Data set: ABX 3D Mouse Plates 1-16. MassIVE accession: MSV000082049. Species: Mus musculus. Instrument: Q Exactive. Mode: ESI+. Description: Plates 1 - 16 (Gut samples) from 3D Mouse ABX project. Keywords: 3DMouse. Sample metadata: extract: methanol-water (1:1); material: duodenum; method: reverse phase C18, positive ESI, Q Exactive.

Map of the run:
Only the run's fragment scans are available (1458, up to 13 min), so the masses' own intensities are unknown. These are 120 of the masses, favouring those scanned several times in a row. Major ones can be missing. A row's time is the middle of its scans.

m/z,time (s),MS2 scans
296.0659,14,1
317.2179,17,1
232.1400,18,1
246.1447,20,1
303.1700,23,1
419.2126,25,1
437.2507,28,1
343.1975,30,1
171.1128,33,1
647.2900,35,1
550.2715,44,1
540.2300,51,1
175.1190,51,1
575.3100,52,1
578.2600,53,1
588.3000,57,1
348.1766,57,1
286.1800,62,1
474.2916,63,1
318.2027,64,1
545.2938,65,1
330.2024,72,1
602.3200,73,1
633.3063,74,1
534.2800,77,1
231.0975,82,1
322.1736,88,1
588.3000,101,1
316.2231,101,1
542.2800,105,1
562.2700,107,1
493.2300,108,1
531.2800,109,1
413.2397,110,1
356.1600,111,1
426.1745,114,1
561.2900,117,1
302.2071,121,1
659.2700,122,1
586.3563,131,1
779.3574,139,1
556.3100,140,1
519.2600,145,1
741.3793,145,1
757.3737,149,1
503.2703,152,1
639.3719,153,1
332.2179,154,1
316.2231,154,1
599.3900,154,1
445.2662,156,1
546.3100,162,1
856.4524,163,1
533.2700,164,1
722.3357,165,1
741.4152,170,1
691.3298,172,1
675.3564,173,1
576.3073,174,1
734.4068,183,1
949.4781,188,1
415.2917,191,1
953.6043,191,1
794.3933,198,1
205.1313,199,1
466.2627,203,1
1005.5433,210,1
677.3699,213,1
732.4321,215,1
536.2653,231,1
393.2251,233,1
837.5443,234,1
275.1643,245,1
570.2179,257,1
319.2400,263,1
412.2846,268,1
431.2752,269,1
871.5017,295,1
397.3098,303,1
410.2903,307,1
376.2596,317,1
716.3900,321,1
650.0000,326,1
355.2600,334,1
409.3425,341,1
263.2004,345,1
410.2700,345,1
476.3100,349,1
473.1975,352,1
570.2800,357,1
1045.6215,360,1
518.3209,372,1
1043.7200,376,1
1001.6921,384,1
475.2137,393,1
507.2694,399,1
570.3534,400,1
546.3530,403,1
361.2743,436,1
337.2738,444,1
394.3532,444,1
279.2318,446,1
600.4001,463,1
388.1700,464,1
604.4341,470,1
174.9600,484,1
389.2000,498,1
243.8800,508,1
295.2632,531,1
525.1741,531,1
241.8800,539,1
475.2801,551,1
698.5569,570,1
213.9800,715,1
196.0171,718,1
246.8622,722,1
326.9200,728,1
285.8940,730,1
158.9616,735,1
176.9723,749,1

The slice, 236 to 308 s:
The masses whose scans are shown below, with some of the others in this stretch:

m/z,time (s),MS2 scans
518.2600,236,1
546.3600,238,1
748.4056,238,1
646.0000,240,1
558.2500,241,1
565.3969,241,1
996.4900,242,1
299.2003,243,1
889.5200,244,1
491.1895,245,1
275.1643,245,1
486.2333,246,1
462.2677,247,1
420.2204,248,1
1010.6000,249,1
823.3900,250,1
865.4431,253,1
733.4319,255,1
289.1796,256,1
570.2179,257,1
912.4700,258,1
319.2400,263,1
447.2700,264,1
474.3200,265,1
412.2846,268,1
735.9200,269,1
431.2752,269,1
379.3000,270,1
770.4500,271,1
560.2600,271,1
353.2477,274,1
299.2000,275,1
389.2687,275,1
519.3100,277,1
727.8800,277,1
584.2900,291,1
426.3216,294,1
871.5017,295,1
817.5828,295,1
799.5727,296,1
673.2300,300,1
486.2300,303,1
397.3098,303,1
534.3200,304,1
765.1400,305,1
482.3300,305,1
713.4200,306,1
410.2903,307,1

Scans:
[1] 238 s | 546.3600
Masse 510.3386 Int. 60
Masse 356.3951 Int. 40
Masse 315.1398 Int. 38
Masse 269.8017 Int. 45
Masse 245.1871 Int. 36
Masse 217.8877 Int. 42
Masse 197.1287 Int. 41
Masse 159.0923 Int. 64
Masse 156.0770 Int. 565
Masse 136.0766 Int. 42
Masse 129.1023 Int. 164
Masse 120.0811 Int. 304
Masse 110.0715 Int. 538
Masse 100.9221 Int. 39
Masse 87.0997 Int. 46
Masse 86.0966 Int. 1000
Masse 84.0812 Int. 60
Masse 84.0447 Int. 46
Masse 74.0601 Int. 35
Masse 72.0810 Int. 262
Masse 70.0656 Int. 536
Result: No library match. Formula: undetermined. Low-mass fragments fit 156.0770 C6H10N3O2+, 120.0811 C8H10N+, 110.0715 C5H8N3+, 86.0966 C5H12N+, 70.0656 C4H8N+.

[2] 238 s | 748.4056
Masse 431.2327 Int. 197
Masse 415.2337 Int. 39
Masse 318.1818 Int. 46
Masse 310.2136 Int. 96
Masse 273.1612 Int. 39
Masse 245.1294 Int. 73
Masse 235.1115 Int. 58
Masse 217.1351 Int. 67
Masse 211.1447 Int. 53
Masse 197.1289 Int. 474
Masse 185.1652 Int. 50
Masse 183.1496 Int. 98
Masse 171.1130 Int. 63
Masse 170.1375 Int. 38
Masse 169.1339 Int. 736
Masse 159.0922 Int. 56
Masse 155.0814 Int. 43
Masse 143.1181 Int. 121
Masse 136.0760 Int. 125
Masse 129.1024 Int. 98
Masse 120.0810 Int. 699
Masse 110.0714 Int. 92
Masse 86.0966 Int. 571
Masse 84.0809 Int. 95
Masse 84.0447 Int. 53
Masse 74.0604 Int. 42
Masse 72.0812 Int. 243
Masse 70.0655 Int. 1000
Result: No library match. Formula: undetermined. Low-mass fragments fit 169.1339 C9H17N2O+, 120.0810 C8H10N+, 86.0966 C5H12N+, 72.0812 C4H10N+, 70.0655 C4H8N+.

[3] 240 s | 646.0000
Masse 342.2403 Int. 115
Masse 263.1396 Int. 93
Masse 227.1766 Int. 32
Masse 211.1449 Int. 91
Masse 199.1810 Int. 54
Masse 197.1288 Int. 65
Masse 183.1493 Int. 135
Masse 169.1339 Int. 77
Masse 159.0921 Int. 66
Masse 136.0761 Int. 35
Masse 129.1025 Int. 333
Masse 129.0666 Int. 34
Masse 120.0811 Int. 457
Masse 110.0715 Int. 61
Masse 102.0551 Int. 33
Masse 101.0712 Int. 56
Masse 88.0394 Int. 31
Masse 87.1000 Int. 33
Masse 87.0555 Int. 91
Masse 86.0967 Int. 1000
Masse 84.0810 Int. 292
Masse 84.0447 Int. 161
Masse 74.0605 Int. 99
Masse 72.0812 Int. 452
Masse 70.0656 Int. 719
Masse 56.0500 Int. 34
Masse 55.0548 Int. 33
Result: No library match. Formula: undetermined. Low-mass fragments fit 120.0811 C8H10N+, 86.0967 C5H12N+, 84.0810 C5H10N+, 72.0812 C4H10N+, 70.0656 C4H8N+.

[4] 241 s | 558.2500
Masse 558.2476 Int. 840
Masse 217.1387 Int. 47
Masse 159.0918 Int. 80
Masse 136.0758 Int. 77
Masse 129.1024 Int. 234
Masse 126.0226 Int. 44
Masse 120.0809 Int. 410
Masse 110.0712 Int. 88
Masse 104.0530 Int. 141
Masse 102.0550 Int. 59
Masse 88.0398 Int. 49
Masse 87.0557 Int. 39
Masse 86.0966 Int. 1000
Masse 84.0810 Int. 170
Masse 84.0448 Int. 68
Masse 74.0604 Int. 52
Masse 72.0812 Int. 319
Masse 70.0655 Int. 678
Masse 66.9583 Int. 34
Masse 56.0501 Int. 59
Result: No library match. Ranked ion formulas (unconfirmed): C21H40N3O14+, score 0.45. Low-mass fragments fit 120.0809 C8H10N+, 86.0966 C5H12N+, 84.0810 C5H10N+, 72.0812 C4H10N+, 70.0655 C4H8N+.

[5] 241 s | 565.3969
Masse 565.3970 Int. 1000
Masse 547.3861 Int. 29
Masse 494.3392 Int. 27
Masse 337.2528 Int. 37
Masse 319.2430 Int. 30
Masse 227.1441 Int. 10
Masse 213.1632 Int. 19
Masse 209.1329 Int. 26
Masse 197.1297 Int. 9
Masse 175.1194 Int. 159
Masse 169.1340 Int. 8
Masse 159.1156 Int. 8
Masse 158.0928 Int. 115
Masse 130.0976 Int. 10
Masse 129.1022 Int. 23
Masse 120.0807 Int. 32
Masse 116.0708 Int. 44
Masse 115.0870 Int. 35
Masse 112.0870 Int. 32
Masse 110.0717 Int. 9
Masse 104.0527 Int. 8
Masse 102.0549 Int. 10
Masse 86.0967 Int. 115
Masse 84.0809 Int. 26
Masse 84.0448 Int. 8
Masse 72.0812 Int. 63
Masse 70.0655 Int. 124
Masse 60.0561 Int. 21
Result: Tentatively Arg-CA, CC(CCC(=O)NC(CCCNC(=N)N)C(=O)O)C1CCC2C3C(O)CC4CC(O)CCC4(C)C3CC(O)C12C or a related isomer (C30H52N4O6, [M+H]+). Confidence 0.62. Class: Steroids and steroid derivatives.

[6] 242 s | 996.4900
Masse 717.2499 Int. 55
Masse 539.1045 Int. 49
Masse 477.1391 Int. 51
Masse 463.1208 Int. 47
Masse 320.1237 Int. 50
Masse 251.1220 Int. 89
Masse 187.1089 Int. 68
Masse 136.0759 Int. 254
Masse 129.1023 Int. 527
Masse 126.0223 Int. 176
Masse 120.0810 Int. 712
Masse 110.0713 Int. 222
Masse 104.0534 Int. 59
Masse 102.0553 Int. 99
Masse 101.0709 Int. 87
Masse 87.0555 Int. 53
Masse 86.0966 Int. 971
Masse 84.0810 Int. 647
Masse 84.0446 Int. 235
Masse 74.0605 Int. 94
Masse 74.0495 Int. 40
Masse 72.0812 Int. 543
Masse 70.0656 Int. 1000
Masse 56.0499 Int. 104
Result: Ion formula probably C52H79NNaO12S2+. This ion alone may not settle the call. Confidence 0.54.

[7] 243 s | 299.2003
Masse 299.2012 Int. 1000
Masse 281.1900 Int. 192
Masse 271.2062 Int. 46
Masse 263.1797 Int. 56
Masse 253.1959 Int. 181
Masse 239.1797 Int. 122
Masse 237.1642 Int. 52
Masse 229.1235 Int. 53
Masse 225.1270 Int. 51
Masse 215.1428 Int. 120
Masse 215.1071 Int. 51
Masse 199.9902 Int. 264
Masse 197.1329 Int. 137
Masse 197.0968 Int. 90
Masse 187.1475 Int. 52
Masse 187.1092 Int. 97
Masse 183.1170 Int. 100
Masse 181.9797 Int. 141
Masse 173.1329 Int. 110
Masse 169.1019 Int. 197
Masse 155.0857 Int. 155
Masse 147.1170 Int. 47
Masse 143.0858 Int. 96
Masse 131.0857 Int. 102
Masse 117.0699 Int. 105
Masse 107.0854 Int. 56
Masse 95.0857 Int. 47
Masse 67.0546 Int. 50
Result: Ion formula C20H27O2+; adduct and structure open. Confidence 1.00.

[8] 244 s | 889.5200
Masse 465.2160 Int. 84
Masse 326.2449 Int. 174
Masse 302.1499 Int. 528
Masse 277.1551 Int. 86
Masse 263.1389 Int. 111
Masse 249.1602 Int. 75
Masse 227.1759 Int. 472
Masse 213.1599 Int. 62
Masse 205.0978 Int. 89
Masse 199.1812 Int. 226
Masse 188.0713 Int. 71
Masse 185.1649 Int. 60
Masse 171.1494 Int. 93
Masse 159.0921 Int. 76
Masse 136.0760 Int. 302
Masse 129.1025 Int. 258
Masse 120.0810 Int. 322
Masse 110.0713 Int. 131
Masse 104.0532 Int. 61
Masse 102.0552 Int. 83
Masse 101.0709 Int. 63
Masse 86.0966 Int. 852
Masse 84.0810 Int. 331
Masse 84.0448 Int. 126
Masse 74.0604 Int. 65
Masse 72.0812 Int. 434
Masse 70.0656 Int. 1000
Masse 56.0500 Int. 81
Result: Tentatively CC(C)CC(N)C(=O)NC(CC(C)C)C(=O)NC(C(=O)NC(C(=O)NC(Cc1ccc(O)cc1)C(=O)N1CCCC1C(=O)NC(Cc1c[nH]c2ccccc12)C(=O)O)C(C)C)C(C)C or a related isomer (C47H68N8O9, [M+H]+). Confidence 0.62.

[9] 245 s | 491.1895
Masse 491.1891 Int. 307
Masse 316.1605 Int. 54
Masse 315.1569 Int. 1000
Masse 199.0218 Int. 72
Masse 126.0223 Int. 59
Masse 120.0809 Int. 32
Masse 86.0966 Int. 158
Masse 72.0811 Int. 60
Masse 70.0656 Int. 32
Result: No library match. Formula: undetermined. Losses from the precursor: C6H8O6 to 315.1569. Low-mass fragments fit 86.0966 C5H12N+, 72.0811 C4H10N+.

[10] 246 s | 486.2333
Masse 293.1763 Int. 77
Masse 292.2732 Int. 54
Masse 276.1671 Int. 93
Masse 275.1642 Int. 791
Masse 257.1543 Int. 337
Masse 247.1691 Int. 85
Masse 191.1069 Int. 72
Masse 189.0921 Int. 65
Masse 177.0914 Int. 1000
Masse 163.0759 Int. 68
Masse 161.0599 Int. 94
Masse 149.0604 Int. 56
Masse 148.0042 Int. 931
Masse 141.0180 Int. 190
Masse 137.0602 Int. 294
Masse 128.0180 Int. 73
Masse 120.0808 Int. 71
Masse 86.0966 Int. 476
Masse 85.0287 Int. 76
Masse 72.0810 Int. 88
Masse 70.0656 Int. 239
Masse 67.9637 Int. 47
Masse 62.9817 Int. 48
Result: Ion formula C23H36NO10+; adduct and structure open. A better scan would help confirm this. Confidence 0.95.

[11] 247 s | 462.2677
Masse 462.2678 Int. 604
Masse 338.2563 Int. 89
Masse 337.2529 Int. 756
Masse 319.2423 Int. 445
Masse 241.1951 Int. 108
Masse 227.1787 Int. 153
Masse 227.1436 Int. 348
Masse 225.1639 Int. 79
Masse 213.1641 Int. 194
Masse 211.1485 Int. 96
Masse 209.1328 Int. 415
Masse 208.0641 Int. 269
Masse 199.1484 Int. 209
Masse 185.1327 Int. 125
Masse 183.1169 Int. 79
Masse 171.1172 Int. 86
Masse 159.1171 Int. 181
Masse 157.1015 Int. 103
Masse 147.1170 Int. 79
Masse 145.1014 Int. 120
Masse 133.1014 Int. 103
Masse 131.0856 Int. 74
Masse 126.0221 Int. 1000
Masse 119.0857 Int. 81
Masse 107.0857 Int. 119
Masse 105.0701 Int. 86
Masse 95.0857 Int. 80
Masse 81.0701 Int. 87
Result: Ion formula probably C26H40NO4S+. Confidence 0.64.

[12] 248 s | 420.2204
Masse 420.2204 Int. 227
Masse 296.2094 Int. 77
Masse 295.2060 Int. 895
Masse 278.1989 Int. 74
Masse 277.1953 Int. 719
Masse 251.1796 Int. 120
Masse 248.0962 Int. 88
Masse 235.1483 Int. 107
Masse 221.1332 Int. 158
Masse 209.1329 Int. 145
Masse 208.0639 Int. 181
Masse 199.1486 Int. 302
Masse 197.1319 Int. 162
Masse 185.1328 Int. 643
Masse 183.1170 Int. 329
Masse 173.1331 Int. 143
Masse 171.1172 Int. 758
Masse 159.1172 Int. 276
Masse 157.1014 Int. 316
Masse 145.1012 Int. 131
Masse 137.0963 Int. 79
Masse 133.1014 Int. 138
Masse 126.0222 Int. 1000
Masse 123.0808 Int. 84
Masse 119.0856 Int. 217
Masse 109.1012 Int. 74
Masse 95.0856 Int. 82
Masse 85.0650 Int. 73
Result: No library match. Ranked ion formulas (unconfirmed): C23H34NO4S+, score 0.88. If right, neutral C23H33NO4S, [M+H]+. Low-mass fragments fit 173.1331 C13H17+, 171.1172 C13H15+, 159.1172 C12H15+, 157.1014 C12H13+, 119.0856 C9H11+.

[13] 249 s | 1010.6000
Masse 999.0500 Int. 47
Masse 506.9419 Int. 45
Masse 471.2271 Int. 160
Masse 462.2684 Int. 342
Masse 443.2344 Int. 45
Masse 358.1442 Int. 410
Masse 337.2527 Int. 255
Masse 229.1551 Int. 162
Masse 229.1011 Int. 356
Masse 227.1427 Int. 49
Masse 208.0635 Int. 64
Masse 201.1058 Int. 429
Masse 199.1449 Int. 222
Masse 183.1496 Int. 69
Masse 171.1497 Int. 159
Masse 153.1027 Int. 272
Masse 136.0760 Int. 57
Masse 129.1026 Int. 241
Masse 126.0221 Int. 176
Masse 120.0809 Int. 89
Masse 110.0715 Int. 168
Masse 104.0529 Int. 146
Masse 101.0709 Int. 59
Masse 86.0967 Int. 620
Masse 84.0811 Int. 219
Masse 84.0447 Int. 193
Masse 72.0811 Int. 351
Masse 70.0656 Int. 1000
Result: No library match. Formula: undetermined. Low-mass fragments fit 153.1027 C8H13N2O+, 86.0967 C5H12N+, 84.0811 C5H10N+, 72.0811 C4H10N+, 70.0656 C4H8N+.

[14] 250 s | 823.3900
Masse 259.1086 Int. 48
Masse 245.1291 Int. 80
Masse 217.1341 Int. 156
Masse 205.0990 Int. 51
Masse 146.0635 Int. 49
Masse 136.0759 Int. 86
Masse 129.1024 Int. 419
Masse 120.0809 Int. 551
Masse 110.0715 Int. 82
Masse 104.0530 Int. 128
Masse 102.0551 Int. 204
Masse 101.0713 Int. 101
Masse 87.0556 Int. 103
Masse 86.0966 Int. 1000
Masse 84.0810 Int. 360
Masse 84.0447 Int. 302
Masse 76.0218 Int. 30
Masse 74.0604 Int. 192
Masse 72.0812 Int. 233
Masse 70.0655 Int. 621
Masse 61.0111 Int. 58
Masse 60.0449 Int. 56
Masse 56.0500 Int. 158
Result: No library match. Formula: undetermined. Low-mass fragments fit 120.0809 C8H10N+, 86.0966 C5H12N+, 84.0810 C5H10N+, 84.0447 C4H6NO+, 70.0655 C4H8N+.

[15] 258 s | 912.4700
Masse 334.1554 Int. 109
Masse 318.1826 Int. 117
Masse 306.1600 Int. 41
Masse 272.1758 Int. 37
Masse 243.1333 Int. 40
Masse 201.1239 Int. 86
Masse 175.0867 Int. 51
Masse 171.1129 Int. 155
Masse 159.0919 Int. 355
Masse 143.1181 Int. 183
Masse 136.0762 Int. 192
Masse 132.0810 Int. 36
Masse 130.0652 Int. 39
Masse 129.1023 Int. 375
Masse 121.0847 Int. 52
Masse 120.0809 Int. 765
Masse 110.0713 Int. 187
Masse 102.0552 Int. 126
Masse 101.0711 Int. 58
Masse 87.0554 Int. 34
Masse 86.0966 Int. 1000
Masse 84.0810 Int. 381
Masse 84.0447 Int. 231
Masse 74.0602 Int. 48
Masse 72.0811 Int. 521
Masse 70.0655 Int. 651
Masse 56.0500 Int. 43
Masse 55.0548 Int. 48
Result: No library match. Formula: undetermined. Low-mass fragments fit 120.0809 C8H10N+, 86.0966 C5H12N+, 84.0810 C5H10N+, 72.0811 C4H10N+, 70.0655 C4H8N+.

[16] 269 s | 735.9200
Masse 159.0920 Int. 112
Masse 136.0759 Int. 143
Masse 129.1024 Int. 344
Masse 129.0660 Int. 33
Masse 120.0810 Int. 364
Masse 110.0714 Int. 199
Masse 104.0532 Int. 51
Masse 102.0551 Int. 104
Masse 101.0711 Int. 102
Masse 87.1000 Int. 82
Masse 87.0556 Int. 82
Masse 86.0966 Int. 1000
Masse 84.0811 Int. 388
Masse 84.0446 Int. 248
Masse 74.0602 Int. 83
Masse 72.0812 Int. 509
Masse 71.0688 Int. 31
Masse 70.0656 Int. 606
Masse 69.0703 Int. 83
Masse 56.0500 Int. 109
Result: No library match. Formula: undetermined. Low-mass fragments fit 120.0810 C8H10N+, 86.0966 C5H12N+, 84.0811 C5H10N+, 72.0812 C4H10N+, 70.0656 C4H8N+.

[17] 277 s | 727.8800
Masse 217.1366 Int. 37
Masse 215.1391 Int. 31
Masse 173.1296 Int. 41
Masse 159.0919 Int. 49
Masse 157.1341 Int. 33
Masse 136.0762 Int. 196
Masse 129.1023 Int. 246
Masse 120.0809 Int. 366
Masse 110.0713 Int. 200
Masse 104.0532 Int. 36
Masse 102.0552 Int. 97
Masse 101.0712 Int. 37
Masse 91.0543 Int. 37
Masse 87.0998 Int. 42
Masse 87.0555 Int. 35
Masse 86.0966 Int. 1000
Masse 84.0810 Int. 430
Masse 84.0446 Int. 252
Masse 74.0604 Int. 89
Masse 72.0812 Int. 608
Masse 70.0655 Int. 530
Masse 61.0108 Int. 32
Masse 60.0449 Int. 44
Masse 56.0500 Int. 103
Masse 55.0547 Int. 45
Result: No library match. Formula: undetermined. Low-mass fragments fit 120.0809 C8H10N+, 86.0966 C5H12N+, 84.0810 C5H10N+, 72.0812 C4H10N+, 70.0655 C4H8N+.

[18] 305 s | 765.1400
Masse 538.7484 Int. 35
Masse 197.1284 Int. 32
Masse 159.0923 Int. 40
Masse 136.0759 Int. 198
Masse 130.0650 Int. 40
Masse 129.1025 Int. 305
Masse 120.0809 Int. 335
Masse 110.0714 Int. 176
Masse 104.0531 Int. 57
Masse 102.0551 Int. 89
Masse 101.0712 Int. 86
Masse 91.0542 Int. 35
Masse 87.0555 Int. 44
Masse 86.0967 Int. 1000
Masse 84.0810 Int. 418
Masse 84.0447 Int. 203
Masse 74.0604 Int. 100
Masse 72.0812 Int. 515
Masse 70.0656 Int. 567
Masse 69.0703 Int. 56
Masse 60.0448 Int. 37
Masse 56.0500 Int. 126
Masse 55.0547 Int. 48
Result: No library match. Formula: undetermined. Low-mass fragments fit 120.0809 C8H10N+, 86.0967 C5H12N+, 84.0810 C5H10N+, 72.0812 C4H10N+, 70.0656 C4H8N+.

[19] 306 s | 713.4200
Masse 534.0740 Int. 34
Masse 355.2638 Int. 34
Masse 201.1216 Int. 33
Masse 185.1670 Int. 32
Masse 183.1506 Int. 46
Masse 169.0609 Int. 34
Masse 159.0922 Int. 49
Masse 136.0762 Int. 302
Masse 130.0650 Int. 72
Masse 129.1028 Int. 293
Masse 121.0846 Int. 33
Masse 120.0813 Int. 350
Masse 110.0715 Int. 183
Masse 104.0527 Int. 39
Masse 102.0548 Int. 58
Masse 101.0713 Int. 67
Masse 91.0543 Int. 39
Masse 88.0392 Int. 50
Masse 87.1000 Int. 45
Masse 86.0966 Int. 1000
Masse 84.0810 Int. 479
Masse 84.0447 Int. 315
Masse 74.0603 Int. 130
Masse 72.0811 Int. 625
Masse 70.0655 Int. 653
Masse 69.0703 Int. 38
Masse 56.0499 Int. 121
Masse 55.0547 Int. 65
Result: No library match. Formula: undetermined. Low-mass fragments fit 120.0813 C8H10N+, 86.0966 C5H12N+, 84.0810 C5H10N+, 72.0811 C4H10N+, 70.0655 C4H8N+.

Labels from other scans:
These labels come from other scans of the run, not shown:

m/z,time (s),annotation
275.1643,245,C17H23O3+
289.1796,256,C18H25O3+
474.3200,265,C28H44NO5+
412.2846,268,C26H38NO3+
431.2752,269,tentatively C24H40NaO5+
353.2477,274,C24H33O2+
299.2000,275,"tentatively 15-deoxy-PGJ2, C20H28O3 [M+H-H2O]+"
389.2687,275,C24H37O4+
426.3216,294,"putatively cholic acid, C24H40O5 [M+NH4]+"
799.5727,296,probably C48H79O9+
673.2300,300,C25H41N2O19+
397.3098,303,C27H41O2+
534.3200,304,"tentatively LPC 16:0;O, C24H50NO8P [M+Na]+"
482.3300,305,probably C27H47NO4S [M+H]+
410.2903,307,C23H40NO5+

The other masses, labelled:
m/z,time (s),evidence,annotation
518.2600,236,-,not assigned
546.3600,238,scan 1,not assigned
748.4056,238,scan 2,not assigned
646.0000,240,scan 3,not assigned
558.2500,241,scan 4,not assigned
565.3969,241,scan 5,"tentatively Arg-CA or an isomer, C30H52N4O6 [M+H]+"
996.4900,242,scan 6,tentatively C52H79NNaO12S2+
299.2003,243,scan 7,C20H27O2+
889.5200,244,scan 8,"tentatively CC(C)CC(N)C(=O)NC(CC(C)C)C(=O)NC(C(=O)NC(C(=O)NC(Cc1ccc(O)cc1)C(=O)N1CCCC1C(=O)NC(Cc1c[nH]c2ccccc12)C(=O)O)C(C)C)C(C)C or an isomer, C47H68N8O9 [M+H]+"
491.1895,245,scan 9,not assigned
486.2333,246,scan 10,probably C23H36NO10+
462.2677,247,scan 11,tentatively C26H40NO4S+
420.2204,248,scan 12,not assigned
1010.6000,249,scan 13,not assigned
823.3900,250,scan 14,not assigned
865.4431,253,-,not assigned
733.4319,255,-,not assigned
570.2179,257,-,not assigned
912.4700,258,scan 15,not assigned
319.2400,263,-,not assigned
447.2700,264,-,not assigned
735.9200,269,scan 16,not assigned
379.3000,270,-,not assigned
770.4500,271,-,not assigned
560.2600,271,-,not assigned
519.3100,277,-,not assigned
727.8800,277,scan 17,not assigned
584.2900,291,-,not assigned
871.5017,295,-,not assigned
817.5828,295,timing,probably [2M+H]+ of the molecule that gives 426.3216 (putatively cholic acid)
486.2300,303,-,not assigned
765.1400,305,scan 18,not assigned
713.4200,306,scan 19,not assigned

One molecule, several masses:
- At 294 s, 2 masses probably come from one molecule, putatively cholic acid (C24H40O5): 426.3216 [M+NH4]+ and 817.5828 [2M+H]+.